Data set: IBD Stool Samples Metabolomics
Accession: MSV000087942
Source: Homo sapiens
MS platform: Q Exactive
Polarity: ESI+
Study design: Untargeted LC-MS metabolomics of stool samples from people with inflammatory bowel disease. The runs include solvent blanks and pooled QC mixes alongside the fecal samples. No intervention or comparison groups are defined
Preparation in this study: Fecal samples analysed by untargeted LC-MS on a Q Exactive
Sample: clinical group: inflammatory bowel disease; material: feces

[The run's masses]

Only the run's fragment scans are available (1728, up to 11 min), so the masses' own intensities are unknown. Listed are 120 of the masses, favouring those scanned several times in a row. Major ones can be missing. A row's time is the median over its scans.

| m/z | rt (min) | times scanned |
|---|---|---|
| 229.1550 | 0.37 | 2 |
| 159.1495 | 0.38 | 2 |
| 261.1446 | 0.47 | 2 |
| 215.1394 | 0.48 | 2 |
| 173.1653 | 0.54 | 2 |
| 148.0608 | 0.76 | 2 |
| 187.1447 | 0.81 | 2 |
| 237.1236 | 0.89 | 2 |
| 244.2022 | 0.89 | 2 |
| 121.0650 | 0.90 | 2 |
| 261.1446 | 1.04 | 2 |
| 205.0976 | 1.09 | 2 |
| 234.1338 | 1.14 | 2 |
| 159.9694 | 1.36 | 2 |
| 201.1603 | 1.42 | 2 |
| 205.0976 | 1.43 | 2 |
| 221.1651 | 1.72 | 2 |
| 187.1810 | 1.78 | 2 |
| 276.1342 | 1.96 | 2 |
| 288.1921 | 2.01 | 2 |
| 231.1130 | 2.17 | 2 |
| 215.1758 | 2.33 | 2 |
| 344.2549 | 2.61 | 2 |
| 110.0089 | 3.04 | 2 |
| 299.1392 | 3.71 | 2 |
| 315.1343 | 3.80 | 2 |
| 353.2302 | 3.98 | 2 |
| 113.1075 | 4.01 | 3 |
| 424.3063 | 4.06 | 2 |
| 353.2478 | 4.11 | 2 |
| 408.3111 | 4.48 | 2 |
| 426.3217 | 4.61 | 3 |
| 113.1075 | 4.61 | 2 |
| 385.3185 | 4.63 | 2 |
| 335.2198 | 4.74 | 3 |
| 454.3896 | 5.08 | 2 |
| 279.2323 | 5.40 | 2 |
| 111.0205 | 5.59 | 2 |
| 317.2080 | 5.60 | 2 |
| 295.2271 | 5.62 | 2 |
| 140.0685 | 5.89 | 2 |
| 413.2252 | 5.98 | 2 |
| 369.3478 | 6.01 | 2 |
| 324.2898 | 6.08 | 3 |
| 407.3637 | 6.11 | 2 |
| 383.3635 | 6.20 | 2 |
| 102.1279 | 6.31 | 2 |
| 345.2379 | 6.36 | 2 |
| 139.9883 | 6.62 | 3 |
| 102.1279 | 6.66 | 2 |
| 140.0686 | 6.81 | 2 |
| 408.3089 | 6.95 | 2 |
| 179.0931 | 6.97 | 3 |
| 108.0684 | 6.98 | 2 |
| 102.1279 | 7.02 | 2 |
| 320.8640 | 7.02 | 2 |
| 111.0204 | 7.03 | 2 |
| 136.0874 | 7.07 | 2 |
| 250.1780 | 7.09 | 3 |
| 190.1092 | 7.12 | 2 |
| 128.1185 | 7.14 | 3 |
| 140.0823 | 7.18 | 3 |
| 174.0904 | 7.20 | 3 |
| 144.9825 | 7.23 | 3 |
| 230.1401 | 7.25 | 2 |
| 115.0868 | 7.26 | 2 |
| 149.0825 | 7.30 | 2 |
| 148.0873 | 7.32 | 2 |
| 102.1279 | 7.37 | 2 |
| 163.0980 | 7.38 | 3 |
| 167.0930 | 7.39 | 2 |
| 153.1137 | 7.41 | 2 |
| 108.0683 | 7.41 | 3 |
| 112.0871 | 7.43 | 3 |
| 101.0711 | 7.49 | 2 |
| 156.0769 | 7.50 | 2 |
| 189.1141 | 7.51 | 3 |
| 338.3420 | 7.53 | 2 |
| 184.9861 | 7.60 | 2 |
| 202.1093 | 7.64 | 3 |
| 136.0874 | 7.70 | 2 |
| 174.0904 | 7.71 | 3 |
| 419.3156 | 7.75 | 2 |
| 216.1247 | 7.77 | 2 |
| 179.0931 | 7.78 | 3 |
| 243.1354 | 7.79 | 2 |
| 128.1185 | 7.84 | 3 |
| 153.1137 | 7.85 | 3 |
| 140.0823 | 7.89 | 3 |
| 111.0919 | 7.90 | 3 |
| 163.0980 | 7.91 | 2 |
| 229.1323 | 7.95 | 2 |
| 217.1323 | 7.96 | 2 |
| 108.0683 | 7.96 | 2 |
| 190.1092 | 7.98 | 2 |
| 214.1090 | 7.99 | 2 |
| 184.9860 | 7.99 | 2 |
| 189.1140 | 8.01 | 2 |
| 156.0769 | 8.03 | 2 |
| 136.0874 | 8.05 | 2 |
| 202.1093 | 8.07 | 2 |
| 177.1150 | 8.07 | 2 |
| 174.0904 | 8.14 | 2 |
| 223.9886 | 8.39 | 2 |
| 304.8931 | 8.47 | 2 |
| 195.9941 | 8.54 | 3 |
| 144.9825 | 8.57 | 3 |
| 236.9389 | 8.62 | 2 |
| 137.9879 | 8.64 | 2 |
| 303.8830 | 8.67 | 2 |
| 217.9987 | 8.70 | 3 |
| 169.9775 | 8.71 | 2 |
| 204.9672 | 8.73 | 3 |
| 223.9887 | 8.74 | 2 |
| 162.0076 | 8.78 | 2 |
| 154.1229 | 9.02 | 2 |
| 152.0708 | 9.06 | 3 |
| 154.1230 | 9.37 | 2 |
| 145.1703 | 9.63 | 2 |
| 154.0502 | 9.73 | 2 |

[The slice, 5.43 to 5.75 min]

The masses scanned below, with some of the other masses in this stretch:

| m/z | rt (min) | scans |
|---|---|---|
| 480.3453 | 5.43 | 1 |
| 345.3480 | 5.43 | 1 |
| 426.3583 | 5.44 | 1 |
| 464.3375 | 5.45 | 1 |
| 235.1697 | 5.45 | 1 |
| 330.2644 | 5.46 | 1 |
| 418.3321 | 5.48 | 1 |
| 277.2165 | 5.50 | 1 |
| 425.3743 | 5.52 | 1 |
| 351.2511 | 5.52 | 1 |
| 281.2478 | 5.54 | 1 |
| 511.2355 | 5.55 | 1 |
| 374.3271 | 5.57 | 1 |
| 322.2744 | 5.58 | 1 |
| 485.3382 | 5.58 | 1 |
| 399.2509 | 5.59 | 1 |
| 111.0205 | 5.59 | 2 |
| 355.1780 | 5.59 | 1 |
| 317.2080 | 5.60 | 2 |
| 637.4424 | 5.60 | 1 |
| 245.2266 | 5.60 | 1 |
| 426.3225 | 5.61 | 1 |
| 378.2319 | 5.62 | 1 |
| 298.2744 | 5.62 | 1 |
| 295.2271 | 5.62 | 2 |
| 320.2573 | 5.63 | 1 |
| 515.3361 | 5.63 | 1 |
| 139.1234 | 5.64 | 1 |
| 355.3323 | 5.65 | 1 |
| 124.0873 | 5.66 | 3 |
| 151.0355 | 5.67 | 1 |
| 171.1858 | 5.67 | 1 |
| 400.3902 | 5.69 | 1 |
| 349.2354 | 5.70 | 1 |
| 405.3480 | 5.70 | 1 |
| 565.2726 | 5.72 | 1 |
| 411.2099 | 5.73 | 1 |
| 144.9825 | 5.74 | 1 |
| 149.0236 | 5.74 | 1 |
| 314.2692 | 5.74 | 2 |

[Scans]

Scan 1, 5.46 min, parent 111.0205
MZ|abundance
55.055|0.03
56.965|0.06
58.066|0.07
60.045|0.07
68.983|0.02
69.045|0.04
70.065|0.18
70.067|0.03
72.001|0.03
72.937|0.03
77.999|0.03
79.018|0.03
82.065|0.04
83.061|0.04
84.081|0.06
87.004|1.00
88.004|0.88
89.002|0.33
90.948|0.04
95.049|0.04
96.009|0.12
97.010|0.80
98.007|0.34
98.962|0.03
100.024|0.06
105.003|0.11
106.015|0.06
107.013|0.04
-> No formula scored well. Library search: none.

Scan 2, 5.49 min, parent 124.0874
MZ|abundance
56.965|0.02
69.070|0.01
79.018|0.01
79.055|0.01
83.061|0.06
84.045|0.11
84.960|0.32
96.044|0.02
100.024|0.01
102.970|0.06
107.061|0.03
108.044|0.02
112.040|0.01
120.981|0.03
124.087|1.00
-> Tentative composition C6H10N3+. The call may need more than this one scan.

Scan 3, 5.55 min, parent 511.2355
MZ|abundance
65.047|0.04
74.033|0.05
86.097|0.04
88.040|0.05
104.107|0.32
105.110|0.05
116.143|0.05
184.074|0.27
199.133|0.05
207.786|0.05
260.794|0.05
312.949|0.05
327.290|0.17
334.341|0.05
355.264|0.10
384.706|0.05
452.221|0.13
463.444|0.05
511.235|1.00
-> By mass alone: 116.143 C7H18N+, 104.107 C5H14NO+, 88.040 C3H6NO2+, 86.097 C5H12N+. No formula scored well. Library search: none.

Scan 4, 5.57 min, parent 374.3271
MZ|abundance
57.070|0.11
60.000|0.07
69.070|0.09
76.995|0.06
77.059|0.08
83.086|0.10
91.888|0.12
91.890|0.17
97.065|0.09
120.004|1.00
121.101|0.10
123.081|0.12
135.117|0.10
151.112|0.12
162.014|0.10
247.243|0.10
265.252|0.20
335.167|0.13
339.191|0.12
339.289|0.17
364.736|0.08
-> Tentative composition C21H44NO4+. A better scan would help confirm this.

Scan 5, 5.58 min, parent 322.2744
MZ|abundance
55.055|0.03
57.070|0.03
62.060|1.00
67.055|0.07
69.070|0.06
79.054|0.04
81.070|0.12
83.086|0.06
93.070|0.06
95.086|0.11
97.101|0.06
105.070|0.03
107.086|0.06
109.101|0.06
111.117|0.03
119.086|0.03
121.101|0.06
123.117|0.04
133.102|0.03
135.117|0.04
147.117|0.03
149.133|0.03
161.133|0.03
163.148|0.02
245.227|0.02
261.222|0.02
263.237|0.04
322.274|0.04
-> A weak lead: NAE 18:3, C20H35NO2, [M+H]+.
Annotated peaks:
  62.060 = C2H8NO+
  67.055 = C5H7+
  69.070 = C5H9+
  79.054 = C6H7+
  81.070 = C6H9+
  83.086 = C6H11+
  93.070 = C7H9+
  95.086 = C7H11+
  97.101 = C7H13+
  107.086 = C8H11+
  109.101 = C8H13+
  121.101 = C9H13+
  135.117 = C10H15+
  322.274 = C20H36NO2+ precursor

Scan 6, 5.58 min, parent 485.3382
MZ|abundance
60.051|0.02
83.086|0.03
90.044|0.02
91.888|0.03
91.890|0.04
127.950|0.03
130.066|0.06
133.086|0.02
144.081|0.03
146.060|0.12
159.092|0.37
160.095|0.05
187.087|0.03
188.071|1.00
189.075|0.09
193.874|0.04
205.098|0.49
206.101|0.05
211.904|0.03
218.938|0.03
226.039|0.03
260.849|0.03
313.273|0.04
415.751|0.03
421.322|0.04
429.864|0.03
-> C29H45N2O4+; most likely C29H44N2O4 as [M+H]+. No structure assigned. Likely class: Carboxylic acids and derivatives.
Annotated peaks:
  130.066 = C9H8N+
  146.060 = C9H8NO+
  159.092 = C10H11N2+
  188.071 = C11H10NO2+
  205.098 = C11H13N2O2+

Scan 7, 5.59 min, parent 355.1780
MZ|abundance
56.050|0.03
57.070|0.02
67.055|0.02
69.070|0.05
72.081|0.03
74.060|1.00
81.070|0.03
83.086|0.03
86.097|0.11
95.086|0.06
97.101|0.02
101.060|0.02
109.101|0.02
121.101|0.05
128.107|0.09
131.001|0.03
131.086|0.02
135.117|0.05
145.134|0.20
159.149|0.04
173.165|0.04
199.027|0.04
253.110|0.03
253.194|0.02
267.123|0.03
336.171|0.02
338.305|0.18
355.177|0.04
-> By mass alone: 145.134 C7H17N2O+, 128.107 C7H14NO+, 95.086 C7H11+, 86.097 C5H12N+, 74.060 C3H8NO+. Tentative formulas, best first: C17H28N2O4P+ 0.16. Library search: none.

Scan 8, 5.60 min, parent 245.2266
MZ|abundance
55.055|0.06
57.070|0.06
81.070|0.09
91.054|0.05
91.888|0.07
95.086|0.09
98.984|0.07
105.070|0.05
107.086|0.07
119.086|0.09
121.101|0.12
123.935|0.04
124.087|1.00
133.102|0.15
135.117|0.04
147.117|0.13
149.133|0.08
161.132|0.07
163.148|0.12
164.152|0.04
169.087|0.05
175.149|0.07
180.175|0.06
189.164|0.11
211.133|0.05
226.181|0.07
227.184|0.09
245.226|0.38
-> Composition C18H29+; not identified further.

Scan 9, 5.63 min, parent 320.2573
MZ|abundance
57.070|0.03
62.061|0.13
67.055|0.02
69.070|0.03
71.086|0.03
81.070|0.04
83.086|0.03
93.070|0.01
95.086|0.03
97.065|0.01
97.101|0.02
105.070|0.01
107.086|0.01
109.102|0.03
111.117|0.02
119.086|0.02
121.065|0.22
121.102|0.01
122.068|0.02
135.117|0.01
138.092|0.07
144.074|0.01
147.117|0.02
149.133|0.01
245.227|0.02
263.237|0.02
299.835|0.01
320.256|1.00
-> By mass alone: 147.117 C11H15+, 138.092 C8H12NO+, 135.117 C10H15+, 121.102 C9H13+, 121.065 C8H9O+, 119.086 C9H11+, 111.117 C8H15+, 109.102 C8H13+, 107.086 C8H11+, 97.101 C7H13+, 97.065 C6H9O+, 95.086 C7H11+, 83.086 C6H11+, 81.070 C6H9+, 71.086 C5H11+, 69.070 C5H9+, 67.055 C5H7+, 62.061 C2H8NO+, 57.070 C4H9+. No formula scored well. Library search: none.

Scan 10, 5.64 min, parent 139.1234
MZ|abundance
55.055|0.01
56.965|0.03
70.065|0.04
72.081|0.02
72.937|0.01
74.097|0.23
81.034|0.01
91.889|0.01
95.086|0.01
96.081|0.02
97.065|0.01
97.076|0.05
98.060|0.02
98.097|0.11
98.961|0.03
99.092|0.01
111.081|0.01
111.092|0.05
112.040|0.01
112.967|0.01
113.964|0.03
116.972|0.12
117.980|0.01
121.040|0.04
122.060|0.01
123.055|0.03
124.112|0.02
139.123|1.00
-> Tentative composition C8H15N2+. A better scan would help confirm this.
Annotated peaks:
  70.065 = C4H8N+ loss of C4H7N
  72.081 = C4H10N+ loss of C4H5N
  74.097 = C4H12N+ loss of C4H3N
  96.081 = C6H10N+ loss of C2H5N
  97.076 = C5H9N2+ loss of C3H6
  98.097 = C6H12N+ loss of C2H3N
  99.092 = C5H11N2+ loss of C3H4
  111.092 = C6H11N2+ loss of C2H4
  139.123 = C8H15N2+ precursor

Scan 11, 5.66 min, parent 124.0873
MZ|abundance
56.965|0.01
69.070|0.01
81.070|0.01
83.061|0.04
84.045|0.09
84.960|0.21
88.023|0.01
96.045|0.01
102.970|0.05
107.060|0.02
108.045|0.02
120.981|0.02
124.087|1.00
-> Tentative composition C6H10N3+. The call may need more than this one scan.

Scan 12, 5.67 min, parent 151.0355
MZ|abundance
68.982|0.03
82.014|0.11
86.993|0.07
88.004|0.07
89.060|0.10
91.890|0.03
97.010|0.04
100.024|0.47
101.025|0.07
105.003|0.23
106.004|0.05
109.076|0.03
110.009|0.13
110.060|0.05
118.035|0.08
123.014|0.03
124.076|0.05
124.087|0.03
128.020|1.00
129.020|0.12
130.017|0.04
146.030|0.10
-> Reads as magnesium adduct ion (MgC5H7N2O2+).

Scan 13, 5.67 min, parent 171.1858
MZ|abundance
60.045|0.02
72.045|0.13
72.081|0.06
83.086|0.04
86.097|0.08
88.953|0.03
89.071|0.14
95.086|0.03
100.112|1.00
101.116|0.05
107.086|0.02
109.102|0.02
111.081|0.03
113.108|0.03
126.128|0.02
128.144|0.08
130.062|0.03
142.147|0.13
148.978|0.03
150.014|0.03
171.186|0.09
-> C10H23N2+; most likely C10H22N2 as [M+H]+. No structure assigned.
Annotated peaks:
  72.081 = C4H10N+ loss of C6H13N
  83.086 = C6H11+ loss of C4H12N2
  86.097 = C5H12N+ loss of C5H11N
  100.112 = C6H14N+ loss of C4H9N
  128.144 = C8H18N+ loss of C2H5N
  171.186 = C10H23N2+ precursor

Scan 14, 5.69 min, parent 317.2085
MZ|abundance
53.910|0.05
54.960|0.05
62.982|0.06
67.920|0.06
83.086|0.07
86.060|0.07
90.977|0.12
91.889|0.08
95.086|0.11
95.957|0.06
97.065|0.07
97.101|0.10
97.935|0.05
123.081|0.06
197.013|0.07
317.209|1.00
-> Composition C18H30NaO3+; not identified further. Another ion of the same compound would help confirm this.

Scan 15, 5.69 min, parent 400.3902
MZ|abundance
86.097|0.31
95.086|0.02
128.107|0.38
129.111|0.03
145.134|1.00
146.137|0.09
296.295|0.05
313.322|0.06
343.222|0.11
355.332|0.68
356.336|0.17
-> Tentative composition C23H50N3O2+.
Annotated peaks:
  86.097 = C5H12N+
  128.107 = C7H14NO+
  145.134 = C7H17N2O+
  296.295 = C19H38NO+
  313.322 = C19H41N2O+ loss of C4H9NO
  355.332 = C21H43N2O2+ loss of C2H7N

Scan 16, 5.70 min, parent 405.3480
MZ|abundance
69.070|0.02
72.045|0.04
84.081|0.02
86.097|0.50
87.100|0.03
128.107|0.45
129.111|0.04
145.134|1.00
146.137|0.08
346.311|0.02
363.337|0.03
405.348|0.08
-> C25H45N2O2+; most likely C25H44N2O2 as [M+H]+. No structure assigned.
Annotated peaks:
  86.097 = C5H12N+
  128.107 = C7H14NO+
  145.134 = C7H17N2O+
  405.348 = C25H45N2O2+ precursor

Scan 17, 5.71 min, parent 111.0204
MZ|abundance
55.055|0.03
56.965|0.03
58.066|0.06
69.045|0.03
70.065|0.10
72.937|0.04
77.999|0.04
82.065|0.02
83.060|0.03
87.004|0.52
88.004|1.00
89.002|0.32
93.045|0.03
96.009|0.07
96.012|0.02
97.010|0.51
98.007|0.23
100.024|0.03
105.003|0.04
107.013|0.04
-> No formula scored well. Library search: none.

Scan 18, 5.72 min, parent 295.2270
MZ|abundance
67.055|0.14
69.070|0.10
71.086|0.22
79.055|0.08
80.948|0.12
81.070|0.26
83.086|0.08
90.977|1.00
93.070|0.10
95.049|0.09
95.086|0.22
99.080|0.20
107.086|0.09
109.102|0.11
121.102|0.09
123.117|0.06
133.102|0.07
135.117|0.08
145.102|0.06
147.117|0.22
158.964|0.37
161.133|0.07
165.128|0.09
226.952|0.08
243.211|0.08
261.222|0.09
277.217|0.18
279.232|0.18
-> C18H31O3+; most likely C18H30O3 as [M+H]+. No structure assigned.

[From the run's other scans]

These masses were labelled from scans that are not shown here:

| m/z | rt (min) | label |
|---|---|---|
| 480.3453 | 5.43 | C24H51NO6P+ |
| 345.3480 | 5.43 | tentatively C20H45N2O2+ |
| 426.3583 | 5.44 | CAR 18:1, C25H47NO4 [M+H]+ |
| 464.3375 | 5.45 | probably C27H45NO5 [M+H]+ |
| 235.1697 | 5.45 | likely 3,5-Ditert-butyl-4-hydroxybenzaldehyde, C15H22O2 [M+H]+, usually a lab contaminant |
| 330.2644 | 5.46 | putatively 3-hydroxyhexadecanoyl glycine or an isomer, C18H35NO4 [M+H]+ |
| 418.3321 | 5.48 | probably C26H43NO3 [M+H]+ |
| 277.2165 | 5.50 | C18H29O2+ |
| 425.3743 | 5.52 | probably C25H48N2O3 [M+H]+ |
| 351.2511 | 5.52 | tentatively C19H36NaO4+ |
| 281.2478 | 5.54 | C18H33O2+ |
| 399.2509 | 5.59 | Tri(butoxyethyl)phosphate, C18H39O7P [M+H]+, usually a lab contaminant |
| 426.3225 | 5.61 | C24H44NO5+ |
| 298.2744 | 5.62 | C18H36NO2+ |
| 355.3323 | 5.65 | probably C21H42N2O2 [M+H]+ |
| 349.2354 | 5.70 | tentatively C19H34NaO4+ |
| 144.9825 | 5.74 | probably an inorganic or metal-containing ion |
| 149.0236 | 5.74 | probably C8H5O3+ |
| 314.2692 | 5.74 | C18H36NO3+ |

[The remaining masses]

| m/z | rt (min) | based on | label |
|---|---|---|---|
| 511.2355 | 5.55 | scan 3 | not assigned |
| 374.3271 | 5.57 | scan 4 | tentatively C21H44NO4+ |
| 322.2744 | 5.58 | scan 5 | tentatively NAE 18:3, C20H35NO2 [M+H]+ |
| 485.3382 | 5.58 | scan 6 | probably C29H44N2O4 [M+H]+ |
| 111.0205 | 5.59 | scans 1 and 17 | not assigned |
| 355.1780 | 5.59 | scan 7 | not assigned |
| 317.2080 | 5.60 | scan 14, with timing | probably [M+Na]+ of the molecule that gives 295.2271 (C18H30O3) |
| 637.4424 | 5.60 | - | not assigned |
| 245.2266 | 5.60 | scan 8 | probably C18H29+ |
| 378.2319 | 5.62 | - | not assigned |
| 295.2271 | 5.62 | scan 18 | probably C18H30O3 [M+H]+ |
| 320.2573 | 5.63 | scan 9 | not assigned |
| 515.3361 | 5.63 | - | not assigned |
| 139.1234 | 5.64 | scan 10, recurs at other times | tentatively C8H15N2+ (perhaps background, or a peak's tail) |
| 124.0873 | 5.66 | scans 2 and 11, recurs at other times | tentatively C6H10N3+ (perhaps background, or a peak's tail) |
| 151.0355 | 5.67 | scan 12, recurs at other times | probably a magnesium adduct ion (perhaps background, or a peak's tail) |
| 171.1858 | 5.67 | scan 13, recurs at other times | probably C10H22N2 [M+H]+ (perhaps background, or a peak's tail) |
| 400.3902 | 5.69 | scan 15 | tentatively C23H50N3O2+ |
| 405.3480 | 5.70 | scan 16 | probably C25H44N2O2 [M+H]+ |
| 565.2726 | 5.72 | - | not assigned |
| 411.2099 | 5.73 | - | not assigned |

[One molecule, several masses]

- At 5.62 min, 2 masses probably come from one molecule, C18H30O3: 295.2271 [M+H]+ and 317.2080 [M+Na]+.